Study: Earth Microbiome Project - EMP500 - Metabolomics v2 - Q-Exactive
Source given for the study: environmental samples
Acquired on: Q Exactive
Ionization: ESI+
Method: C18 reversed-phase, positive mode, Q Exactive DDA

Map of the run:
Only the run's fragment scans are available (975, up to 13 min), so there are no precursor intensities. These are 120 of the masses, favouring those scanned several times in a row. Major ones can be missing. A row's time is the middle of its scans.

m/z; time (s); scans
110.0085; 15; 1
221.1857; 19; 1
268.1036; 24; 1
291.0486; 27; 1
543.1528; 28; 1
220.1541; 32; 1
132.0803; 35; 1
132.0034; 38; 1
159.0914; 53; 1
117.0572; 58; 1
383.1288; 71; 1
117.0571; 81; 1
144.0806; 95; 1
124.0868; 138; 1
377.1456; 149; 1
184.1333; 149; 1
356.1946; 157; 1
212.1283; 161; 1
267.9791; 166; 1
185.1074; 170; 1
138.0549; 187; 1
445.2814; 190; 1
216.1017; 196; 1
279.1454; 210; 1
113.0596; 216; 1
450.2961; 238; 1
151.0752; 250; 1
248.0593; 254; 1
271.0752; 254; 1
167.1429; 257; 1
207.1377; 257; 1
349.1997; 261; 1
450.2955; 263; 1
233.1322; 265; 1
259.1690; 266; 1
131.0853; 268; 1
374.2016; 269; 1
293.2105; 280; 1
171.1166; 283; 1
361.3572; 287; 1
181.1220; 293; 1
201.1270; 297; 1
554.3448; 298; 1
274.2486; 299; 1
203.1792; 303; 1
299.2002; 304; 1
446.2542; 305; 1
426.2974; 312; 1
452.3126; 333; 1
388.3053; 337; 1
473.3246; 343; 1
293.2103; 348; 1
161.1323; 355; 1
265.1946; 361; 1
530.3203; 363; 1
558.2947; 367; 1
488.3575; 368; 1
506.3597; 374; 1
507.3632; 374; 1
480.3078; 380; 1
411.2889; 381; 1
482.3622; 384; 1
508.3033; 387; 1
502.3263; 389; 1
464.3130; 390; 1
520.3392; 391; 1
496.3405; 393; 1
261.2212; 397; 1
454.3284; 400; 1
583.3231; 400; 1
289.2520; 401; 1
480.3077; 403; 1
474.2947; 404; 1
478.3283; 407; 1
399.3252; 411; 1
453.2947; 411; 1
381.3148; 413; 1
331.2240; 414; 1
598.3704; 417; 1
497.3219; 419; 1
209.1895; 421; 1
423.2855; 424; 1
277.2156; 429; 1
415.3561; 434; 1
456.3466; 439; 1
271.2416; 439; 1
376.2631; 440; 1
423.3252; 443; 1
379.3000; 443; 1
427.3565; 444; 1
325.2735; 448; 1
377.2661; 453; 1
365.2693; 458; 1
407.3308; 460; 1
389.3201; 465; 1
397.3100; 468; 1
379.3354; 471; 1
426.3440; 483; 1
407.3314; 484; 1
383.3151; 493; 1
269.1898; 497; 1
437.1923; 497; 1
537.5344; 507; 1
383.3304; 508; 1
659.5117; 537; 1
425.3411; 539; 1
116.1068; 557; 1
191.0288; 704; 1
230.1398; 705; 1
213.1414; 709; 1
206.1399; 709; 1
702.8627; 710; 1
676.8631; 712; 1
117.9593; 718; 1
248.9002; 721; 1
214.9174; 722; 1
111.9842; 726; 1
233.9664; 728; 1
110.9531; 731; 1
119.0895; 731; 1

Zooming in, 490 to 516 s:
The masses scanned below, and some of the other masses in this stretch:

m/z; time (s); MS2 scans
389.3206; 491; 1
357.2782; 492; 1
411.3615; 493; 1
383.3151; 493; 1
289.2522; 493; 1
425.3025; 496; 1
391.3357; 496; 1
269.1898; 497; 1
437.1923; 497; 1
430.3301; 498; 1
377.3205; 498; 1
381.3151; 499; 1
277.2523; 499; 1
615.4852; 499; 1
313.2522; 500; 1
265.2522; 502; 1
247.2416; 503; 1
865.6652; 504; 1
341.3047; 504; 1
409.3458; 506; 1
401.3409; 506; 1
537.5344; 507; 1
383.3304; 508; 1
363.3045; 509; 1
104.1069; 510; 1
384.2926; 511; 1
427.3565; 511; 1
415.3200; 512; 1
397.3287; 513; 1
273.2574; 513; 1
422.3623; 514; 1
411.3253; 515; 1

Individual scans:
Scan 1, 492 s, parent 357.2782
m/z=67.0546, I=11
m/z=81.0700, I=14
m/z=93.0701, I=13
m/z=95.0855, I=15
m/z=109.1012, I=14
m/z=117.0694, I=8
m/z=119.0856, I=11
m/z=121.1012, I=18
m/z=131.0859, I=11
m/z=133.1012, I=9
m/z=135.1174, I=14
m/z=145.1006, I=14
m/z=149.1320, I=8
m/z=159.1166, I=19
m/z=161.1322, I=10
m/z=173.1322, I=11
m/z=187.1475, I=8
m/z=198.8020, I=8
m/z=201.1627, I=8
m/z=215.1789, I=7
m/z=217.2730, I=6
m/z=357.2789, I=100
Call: The ion is C24H37O2+.
Fragment ions:
357.2789 precursor
215.1789 C16H23+
201.1627 C15H21+
187.1475 C14H19+
173.1322 C13H17+
161.1322 C12H17+
159.1166 C12H15+
149.1320 C11H17+
145.1006 C11H13+
135.1174 C10H15+
133.1012 C10H13+
131.0859 C10H11+
121.1012 C9H13+
119.0856 C9H11+
117.0694 C9H9+
109.1012 C8H13+
95.0855 C7H11+
93.0701 C7H9+
81.0700 C6H9+
67.0546 C5H7+

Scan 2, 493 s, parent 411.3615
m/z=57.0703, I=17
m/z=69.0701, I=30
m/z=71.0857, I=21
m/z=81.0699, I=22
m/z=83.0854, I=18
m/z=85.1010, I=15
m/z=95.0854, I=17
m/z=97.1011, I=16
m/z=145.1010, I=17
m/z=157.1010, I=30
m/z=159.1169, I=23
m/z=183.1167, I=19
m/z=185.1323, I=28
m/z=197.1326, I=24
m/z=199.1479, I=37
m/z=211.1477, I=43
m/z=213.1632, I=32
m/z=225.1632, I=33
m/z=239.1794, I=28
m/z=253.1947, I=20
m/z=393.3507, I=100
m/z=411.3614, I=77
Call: The ion is C29H47O+. Class: Steroids and steroid derivatives.
Fragment ions:
411.3614 precursor
393.3507 C29H45+ loss of H2O
253.1947 C19H25+
239.1794 C18H23+
225.1632 C17H21+
213.1632 C16H21+
211.1477 C16H19+
199.1479 C15H19+
197.1326 C15H17+
185.1323 C14H17+
183.1167 C14H15+
159.1169 C12H15+
157.1010 C12H13+
145.1010 C11H13+
97.1011 C7H13+
95.0854 C7H11+
85.1010 C6H13+
83.0854 C6H11+
81.0699 C6H9+
71.0857 C5H11+
69.0701 C5H9+
57.0703 C4H9+

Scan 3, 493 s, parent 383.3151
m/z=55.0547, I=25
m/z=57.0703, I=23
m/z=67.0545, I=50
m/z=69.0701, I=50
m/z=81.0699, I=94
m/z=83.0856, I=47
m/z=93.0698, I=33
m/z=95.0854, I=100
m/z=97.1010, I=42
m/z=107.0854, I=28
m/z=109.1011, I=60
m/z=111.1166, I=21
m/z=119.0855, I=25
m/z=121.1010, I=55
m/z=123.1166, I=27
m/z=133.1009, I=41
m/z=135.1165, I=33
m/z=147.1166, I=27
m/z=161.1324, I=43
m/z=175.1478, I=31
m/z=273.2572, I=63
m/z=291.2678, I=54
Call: Tentatively the lipid MG 20:2 (C23H42O4, [M+H]+).
Fragment ions:
291.2678 C20H35O+ loss of C3H8O3
273.2572 C20H33+
175.1478 C13H19+
161.1324 C12H17+
147.1166 C11H15+
135.1165 C10H15+
133.1009 C10H13+
123.1166 C9H15+
121.1010 C9H13+
119.0855 C9H11+
111.1166 C8H15+
109.1011 C8H13+
107.0854 C8H11+
97.1010 C7H13+
95.0854 C7H11+
93.0698 C7H9+
83.0856 C6H11+
81.0699 C6H9+
69.0701 C5H9+
67.0545 C5H7+
57.0703 C4H9+
55.0547 C4H7+

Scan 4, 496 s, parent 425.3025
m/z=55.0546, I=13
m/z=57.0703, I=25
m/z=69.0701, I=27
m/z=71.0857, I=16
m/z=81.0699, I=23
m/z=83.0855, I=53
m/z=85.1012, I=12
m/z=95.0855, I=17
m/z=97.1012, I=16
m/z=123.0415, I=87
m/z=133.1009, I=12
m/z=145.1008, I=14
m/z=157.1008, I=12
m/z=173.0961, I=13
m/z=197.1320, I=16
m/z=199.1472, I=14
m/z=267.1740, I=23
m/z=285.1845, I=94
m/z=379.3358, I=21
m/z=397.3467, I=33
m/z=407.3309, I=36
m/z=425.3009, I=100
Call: Ion formula probably C26H42NaO3+. Another ion of the same compound would help confirm this.
Fragment ions:
425.3009 precursor
285.1845 C19H25O2+
199.1472 C15H19+
197.1320 C15H17+
173.0961 C12H13O+
157.1008 C12H13+
145.1008 C11H13+
133.1009 C10H13+
123.0415 C5H8NaO2+
97.1012 C7H13+
95.0855 C7H11+
85.1012 C6H13+
83.0855 C6H11+
81.0699 C6H9+
71.0857 C5H11+
69.0701 C5H9+
57.0703 C4H9+
55.0546 C4H7+

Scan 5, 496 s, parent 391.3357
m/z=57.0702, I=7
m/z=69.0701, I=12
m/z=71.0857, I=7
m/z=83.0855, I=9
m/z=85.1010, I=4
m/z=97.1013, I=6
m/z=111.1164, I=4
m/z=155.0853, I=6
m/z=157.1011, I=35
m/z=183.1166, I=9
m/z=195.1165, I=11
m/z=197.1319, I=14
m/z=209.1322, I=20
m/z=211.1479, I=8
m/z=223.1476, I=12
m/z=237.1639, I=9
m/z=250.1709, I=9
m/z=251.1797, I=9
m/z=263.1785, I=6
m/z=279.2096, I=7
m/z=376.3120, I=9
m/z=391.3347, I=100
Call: Ion formula probably C29H43+.
Fragment ions:
391.3347 precursor
376.3120 C28H40+•
279.2096 C21H27+
263.1785 C20H23+
251.1797 C19H23+
250.1709 C19H22+•
237.1639 C18H21+
223.1476 C17H19+
211.1479 C16H19+
209.1322 C16H17+
197.1319 C15H17+
195.1165 C15H15+
183.1166 C14H15+
157.1011 C12H13+
155.0853 C12H11+
111.1164 C8H15+
97.1013 C7H13+
85.1010 C6H13+
83.0855 C6H11+
71.0857 C5H11+
69.0701 C5H9+
57.0702 C4H9+

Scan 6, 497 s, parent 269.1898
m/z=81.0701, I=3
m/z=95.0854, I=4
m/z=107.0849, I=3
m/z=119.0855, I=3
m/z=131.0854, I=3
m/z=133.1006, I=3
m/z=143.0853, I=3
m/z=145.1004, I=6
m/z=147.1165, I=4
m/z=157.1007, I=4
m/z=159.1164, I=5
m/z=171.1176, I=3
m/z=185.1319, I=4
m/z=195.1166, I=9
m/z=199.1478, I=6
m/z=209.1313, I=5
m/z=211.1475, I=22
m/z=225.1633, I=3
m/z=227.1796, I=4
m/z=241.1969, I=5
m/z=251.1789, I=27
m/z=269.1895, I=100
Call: The ion is C19H25O+.
Fragment ions:
269.1895 precursor
251.1789 C19H23+ loss of H2O
227.1796 C17H23+ loss of C2H2O
225.1633 C17H21+ loss of C2H4O
211.1475 C16H19+ loss of C3H6O
209.1313 C16H17+ loss of C3H8O
199.1478 C15H19+ loss of C4H6O
195.1166 C15H15+ loss of C4H10O
185.1319 C14H17+ loss of C5H8O
159.1164 C12H15+
157.1007 C12H13+
147.1165 C11H15+
145.1004 C11H13+
143.0853 C11H11+
133.1006 C10H13+
131.0854 C10H11+
119.0855 C9H11+
107.0849 C8H11+
95.0854 C7H11+
81.0701 C6H9+
Chance of each structure:
CC12CCC(O)CC1=CCC1=C2CCC2(C)C(=O)CCC12 as [M+H-H2O]+ 0.14
CC12CCC3C(C=CC4=CC=CCC43C)C1CCC2=O as [M+H]+ 0.13
other 0.73

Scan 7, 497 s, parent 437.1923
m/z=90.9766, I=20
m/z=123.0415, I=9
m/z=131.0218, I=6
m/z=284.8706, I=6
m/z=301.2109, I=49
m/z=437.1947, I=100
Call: The ion is C24H30NaO6+. Another ion of the same compound would help confirm this.

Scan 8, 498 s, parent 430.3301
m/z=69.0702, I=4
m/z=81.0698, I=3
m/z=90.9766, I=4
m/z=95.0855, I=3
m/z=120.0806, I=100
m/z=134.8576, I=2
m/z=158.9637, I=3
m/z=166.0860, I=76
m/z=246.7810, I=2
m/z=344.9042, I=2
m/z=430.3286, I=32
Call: Tentatively the lipid FA 18:1 amide of phenylalanine (C27H43NO3, [M+H]+).
Fragment ions:
430.3286 precursor
166.0860 C9H12NO2+
120.0806 C8H10N+

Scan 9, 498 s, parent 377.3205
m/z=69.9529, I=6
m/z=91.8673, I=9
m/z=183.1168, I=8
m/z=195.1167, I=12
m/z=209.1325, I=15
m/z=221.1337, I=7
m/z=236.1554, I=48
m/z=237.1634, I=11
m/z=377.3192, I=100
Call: Formula candidates: C28H41+ 0.76. Assuming C28H41+: fragments: 237.1634 C18H21+, 209.1325 C16H17+, 195.1167 C15H15+, 183.1168 C14H15+. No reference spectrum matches.

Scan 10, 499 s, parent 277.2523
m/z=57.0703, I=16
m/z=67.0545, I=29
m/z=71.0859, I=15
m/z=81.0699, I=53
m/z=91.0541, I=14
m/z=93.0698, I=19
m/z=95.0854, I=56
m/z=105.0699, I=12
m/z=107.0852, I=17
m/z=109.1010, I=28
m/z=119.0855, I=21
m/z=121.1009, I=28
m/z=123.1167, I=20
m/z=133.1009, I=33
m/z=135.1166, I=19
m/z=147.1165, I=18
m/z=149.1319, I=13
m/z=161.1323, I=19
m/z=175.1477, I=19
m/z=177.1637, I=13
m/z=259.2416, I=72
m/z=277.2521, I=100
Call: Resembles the [M+H-H2O]+ spectrum of FA 18:2 (m/z 263.2369); the precursor differs by +CH2. (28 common, 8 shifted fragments) Ion formula C19H33O+. Reads as one more CH2 (methylated form or homolog). The formula is firmer than the structure.
Fragment ions:
277.2521 precursor
259.2416 C19H31+ loss of H2O
177.1637 C13H21+
175.1477 C13H19+
161.1323 C12H17+
149.1319 C11H17+
147.1165 C11H15+
135.1166 C10H15+
133.1009 C10H13+
123.1167 C9H15+
121.1009 C9H13+
119.0855 C9H11+
109.1010 C8H13+
107.0852 C8H11+
105.0699 C8H9+
95.0854 C7H11+
93.0698 C7H9+
91.0541 C7H7+
81.0699 C6H9+

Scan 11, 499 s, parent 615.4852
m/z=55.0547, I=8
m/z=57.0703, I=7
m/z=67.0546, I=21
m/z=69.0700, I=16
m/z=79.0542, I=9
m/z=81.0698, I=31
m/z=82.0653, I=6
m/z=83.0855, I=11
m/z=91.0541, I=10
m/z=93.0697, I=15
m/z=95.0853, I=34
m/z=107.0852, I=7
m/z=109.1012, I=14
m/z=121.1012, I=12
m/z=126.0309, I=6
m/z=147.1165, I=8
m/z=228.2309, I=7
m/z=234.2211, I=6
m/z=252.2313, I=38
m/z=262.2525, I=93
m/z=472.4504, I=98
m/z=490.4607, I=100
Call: By mass alone: 147.1165 C11H15+, 121.1012 C9H13+, 109.1012 C8H13+, 107.0852 C8H11+, 95.0853 C7H11+, 93.0697 C7H9+, 91.0541 C7H7+, 83.0855 C6H11+, 82.0653 C5H8N+, 81.0698 C6H9+, 79.0542 C6H7+, 69.0700 C5H9+, 67.0546 C5H7+, 57.0703 C4H9+, 55.0547 C4H7+. Formula candidates: C34H68N2O5P+ 0.09. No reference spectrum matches.

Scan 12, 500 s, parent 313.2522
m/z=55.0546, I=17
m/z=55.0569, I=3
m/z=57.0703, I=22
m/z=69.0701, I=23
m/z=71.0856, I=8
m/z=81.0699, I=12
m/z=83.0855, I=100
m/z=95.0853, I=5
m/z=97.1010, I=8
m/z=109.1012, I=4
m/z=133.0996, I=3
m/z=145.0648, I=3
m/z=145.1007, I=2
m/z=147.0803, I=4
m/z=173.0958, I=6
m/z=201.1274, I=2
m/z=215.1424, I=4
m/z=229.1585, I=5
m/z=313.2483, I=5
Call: The ion is C22H33O+.
Fragment ions:
229.1585 C16H21O+ loss of C6H12
173.0958 C12H13O+
147.0803 C10H11O+
97.1010 C7H13+
95.0853 C7H11+
83.0855 C6H11+
81.0699 C6H9+
71.0856 C5H11+
69.0701 C5H9+
57.0703 C4H9+
55.0546 C4H7+

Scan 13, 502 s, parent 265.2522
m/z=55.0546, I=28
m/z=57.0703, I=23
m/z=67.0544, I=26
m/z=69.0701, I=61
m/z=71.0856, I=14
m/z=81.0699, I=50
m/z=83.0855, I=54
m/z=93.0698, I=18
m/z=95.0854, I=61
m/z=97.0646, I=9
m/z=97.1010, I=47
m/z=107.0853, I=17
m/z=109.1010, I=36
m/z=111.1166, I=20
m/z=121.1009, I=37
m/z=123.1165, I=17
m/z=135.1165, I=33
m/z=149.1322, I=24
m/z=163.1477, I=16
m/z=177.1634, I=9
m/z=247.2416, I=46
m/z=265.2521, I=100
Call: The ion is C18H33O+. Class: Fatty Acyls.
Fragment ions:
265.2521 precursor
247.2416 C18H31+ loss of H2O
177.1634 C13H21+ loss of C5H12O
163.1477 C12H19+
149.1322 C11H17+
135.1165 C10H15+
123.1165 C9H15+
121.1009 C9H13+
111.1166 C8H15+
109.1010 C8H13+
107.0853 C8H11+
97.1010 C7H13+
97.0646 C6H9O+
95.0854 C7H11+
93.0698 C7H9+
83.0855 C6H11+
81.0699 C6H9+
71.0856 C5H11+
69.0701 C5H9+
67.0544 C5H7+
57.0703 C4H9+
55.0546 C4H7+

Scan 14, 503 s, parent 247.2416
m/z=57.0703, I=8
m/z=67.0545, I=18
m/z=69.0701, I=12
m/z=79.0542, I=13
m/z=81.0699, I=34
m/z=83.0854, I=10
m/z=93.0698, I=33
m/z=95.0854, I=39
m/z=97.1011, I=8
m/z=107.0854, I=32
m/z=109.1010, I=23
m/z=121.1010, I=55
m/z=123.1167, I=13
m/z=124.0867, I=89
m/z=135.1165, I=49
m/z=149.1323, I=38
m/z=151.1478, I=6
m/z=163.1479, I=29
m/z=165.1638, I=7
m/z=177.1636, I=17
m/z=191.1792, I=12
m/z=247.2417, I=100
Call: The ion is C18H31+.
Fragment ions:
247.2417 precursor
191.1792 C14H23+ loss of C4H8
177.1636 C13H21+ loss of C5H10
165.1638 C12H21+ loss of C6H10
163.1479 C12H19+ loss of C6H12
151.1478 C11H19+ loss of C7H12
149.1323 C11H17+ loss of C7H14
135.1165 C10H15+
123.1167 C9H15+
121.1010 C9H13+
109.1010 C8H13+
107.0854 C8H11+
97.1011 C7H13+
95.0854 C7H11+
93.0698 C7H9+
83.0854 C6H11+
81.0699 C6H9+
79.0542 C6H7+
69.0701 C5H9+
67.0545 C5H7+
57.0703 C4H9+

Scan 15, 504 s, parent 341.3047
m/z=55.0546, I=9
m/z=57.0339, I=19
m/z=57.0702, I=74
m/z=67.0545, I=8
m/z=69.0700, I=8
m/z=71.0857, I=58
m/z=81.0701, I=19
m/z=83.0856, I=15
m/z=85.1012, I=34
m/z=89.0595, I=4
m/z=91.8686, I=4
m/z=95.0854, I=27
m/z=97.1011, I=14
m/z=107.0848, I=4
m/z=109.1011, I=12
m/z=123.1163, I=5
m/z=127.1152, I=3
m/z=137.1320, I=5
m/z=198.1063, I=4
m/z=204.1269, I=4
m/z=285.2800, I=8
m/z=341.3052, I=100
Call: The ion is C21H41O3+. Class: Glycerolipids.
Fragment ions:
341.3052 precursor
137.1320 C10H17+
123.1163 C9H15+
109.1011 C8H13+
107.0848 C8H11+
97.1011 C7H13+
95.0854 C7H11+
85.1012 C6H13+
83.0856 C6H11+
81.0701 C6H9+
71.0857 C5H11+
69.0700 C5H9+
67.0545 C5H7+
57.0702 C4H9+
57.0339 C3H5O+
55.0546 C4H7+

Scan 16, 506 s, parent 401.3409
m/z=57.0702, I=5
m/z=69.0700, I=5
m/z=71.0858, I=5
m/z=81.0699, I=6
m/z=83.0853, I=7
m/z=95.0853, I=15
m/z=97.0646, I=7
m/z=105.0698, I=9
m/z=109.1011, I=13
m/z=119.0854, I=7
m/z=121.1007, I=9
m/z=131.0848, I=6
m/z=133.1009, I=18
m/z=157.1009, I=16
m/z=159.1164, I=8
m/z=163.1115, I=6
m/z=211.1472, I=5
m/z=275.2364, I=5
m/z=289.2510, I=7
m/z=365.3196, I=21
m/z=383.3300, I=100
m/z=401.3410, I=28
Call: The ion is C27H45O2+.
Fragment ions:
401.3410 precursor
383.3300 C27H43O+ loss of H2O
365.3196 C27H41+ loss of 2 H2O
275.2364 C19H31O+
211.1472 C16H19+
163.1115 C11H15O+
159.1164 C12H15+
157.1009 C12H13+
133.1009 C10H13+
131.0848 C10H11+
121.1007 C9H13+
119.0854 C9H11+
109.1011 C8H13+
105.0698 C8H9+
97.0646 C6H9O+
95.0853 C7H11+
83.0853 C6H11+
81.0699 C6H9+
71.0858 C5H11+
69.0700 C5H9+
57.0702 C4H9+

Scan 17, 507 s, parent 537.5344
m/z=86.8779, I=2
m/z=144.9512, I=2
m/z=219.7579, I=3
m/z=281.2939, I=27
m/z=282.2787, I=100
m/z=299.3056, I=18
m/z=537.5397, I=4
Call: Likely N-[2-(hexadecanoylamino)ethyl]hexadecanamide, CCCCCCCCCCCCCCCC(=O)NCCNC(=O)CCCCCCCCCCCCCCC or a close isomer (C34H68N2O2, [M+H]+). Class: Fatty Acyls.
Fragment ions:
537.5397 precursor
299.3056 C18H39N2O+
282.2787 C18H36NO+
281.2939 C18H37N2+

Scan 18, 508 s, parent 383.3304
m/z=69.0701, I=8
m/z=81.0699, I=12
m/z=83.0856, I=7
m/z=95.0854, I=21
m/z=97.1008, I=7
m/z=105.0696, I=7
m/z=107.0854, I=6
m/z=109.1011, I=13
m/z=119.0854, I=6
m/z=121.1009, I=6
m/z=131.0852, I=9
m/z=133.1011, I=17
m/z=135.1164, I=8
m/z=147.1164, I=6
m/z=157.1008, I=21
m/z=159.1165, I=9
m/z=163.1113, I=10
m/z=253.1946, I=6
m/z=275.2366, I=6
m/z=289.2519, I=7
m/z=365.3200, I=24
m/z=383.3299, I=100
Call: The ion is C27H43O+.
Fragment ions:
383.3299 precursor
365.3200 C27H41+ loss of H2O
289.2519 C20H33O+ loss of C7H10
275.2366 C19H31O+
253.1946 C19H25+
163.1113 C11H15O+
159.1165 C12H15+
157.1008 C12H13+
147.1164 C11H15+
135.1164 C10H15+
133.1011 C10H13+
131.0852 C10H11+
121.1009 C9H13+
119.0854 C9H11+
109.1011 C8H13+
107.0854 C8H11+
105.0696 C8H9+
97.1008 C7H13+
95.0854 C7H11+
83.0856 C6H11+
81.0699 C6H9+
69.0701 C5H9+

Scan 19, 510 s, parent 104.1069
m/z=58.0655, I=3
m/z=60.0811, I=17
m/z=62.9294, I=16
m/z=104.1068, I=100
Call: Tentatively Choline, C[N+](C)(C)CCO (C5H14NO, [M]+). Class: Organonitrogen compounds.
Fragment ions:
104.1068 precursor
60.0811 C3H10N+ loss of C2H4O
58.0655 C3H8N+ loss of C2H6O
Chance of each structure for C5H14NO [M]+:
Choline, C[N+](C)(C)CCO 0.62
other 0.38

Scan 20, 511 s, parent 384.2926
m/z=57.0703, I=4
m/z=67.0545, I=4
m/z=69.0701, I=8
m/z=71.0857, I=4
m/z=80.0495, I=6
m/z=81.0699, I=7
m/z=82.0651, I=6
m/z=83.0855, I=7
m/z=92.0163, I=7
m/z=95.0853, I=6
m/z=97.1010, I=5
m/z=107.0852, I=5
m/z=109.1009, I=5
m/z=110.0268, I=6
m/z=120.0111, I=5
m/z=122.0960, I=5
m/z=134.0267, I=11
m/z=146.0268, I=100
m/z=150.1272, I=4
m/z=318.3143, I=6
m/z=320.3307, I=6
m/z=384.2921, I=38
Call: By mass alone: 109.1009 C8H13+, 107.0852 C8H11+, 95.0853 C7H11+, 83.0855 C6H11+, 82.0651 C5H8N+, 81.0699 C6H9+, 80.0495 C5H6N+, 69.0701 C5H9+. Formula candidates: C22H42NO2S+ 0.41. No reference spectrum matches.

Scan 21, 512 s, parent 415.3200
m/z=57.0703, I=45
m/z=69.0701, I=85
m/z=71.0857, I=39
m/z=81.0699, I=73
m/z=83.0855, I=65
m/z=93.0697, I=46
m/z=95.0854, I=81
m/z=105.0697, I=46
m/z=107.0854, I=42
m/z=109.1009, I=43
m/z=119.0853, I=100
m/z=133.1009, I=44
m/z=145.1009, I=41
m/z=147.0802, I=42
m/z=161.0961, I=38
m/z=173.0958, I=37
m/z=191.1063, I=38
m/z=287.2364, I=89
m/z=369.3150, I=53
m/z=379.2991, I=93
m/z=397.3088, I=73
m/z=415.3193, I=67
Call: Level 3: related to the [M+H-H2O]+ ion of cholestan-6-oxo-3,5-diol (LMST01010126), CC(C)CCCC(C)C1CCC2C3CC(=O)C4(O)CC(O)CCC4(C)C3CCC12C, with +O -H2 (+13.9793 Da). (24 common, 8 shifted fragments) That gives C27H43O3+. Treat the relationship as a lead only.
Fragment ions:
415.3193 precursor
397.3088 C27H41O2+ loss of H2O
379.2991 C27H39O+ loss of 2 H2O
173.0958 C12H13O+
161.0961 C11H13O+
147.0802 C10H11O+
145.1009 C11H13+
133.1009 C10H13+
119.0853 C9H11+
109.1009 C8H13+
107.0854 C8H11+
105.0697 C8H9+
95.0854 C7H11+
93.0697 C7H9+
83.0855 C6H11+
81.0699 C6H9+
71.0857 C5H11+
69.0701 C5H9+
57.0703 C4H9+

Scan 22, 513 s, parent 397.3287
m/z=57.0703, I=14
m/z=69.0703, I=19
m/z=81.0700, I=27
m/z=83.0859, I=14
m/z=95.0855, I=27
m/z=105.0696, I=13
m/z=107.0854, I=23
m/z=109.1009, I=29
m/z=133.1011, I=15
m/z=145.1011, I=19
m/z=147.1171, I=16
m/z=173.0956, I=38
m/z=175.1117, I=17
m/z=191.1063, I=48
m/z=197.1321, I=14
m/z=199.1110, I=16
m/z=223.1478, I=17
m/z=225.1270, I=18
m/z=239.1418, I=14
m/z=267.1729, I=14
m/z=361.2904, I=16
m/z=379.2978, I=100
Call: By mass alone: 147.1171 C11H15+, 145.1011 C11H13+, 133.1011 C10H13+, 109.1009 C8H13+, 107.0854 C8H11+, 105.0696 C8H9+, 95.0855 C7H11+, 83.0859 C6H11+, 81.0700 C6H9+, 69.0703 C5H9+, 57.0703 C4H9+. No formula scored well. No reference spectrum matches.

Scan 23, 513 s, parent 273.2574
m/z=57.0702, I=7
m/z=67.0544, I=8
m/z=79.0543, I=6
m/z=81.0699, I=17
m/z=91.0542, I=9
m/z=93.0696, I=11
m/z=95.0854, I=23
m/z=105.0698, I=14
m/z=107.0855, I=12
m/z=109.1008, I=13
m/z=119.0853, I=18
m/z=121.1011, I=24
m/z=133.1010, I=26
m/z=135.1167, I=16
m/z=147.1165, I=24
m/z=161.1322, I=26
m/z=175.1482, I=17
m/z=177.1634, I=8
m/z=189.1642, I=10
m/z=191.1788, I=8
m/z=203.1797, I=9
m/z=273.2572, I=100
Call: The ion is C20H33+.
Fragment ions:
273.2572 precursor
203.1797 C15H23+ loss of C5H10
191.1788 C14H23+ loss of C6H10
189.1642 C14H21+ loss of C6H12
177.1634 C13H21+ loss of C7H12
175.1482 C13H19+ loss of C7H14
161.1322 C12H17+
147.1165 C11H15+
135.1167 C10H15+
133.1010 C10H13+
121.1011 C9H13+
119.0853 C9H11+
109.1008 C8H13+
107.0855 C8H11+
105.0698 C8H9+
95.0854 C7H11+
93.0696 C7H9+
91.0542 C7H7+
81.0699 C6H9+
79.0543 C6H7+
67.0544 C5H7+
57.0702 C4H9+

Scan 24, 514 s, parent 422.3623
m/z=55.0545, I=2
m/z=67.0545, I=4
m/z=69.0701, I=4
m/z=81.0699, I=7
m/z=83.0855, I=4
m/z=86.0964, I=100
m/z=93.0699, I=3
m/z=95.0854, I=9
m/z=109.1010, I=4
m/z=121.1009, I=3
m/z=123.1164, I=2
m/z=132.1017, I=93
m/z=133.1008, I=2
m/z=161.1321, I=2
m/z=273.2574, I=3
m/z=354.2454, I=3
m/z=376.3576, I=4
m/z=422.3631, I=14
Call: Probably FA 20:2 amide of leucine, C26H47NO3, as [M+H]+.
Fragment ions:
422.3631 precursor
132.1017 C6H14NO2+
95.0854 C7H11+
86.0964 C5H12N+
81.0699 C6H9+
67.0545 C5H7+

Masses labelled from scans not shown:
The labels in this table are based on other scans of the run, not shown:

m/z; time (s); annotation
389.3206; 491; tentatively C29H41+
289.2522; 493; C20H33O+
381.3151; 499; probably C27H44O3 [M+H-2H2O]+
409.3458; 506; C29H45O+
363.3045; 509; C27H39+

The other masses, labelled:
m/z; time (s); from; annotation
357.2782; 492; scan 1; C24H37O2+
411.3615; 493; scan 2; C29H47O+
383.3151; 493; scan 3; tentatively MG 20:2, C23H42O4 [M+H]+
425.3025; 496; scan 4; tentatively C26H42NaO3+
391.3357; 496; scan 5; tentatively C29H43+
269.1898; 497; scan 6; C19H25O+
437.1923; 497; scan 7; probably C24H30NaO6+
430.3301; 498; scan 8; tentatively FA 18:1 amide of phenylalanine, C27H43NO3 [M+H]+
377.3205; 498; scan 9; unknown
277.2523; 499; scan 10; C19H33O+
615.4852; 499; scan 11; unknown
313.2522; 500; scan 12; C22H33O+
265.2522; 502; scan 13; C18H33O+
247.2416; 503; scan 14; C18H31+
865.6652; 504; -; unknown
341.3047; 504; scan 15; C21H41O3+
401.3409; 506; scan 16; C27H45O2+
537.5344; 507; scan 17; likely N-[2-(hexadecanoylamino)ethyl]hexadecanamide or an isomer, C34H68N2O2 [M+H]+, usually a lab contaminant
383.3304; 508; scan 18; C27H43O+
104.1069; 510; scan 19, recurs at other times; tentatively Choline, C5H14NO [M]+ (perhaps background, or a peak's tail)
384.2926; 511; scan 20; unknown
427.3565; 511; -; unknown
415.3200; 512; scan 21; C27H43O3+
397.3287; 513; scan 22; unknown
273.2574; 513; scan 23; C20H33+
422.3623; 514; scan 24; likely FA 20:2 amide of leucine, C26H47NO3 [M+H]+
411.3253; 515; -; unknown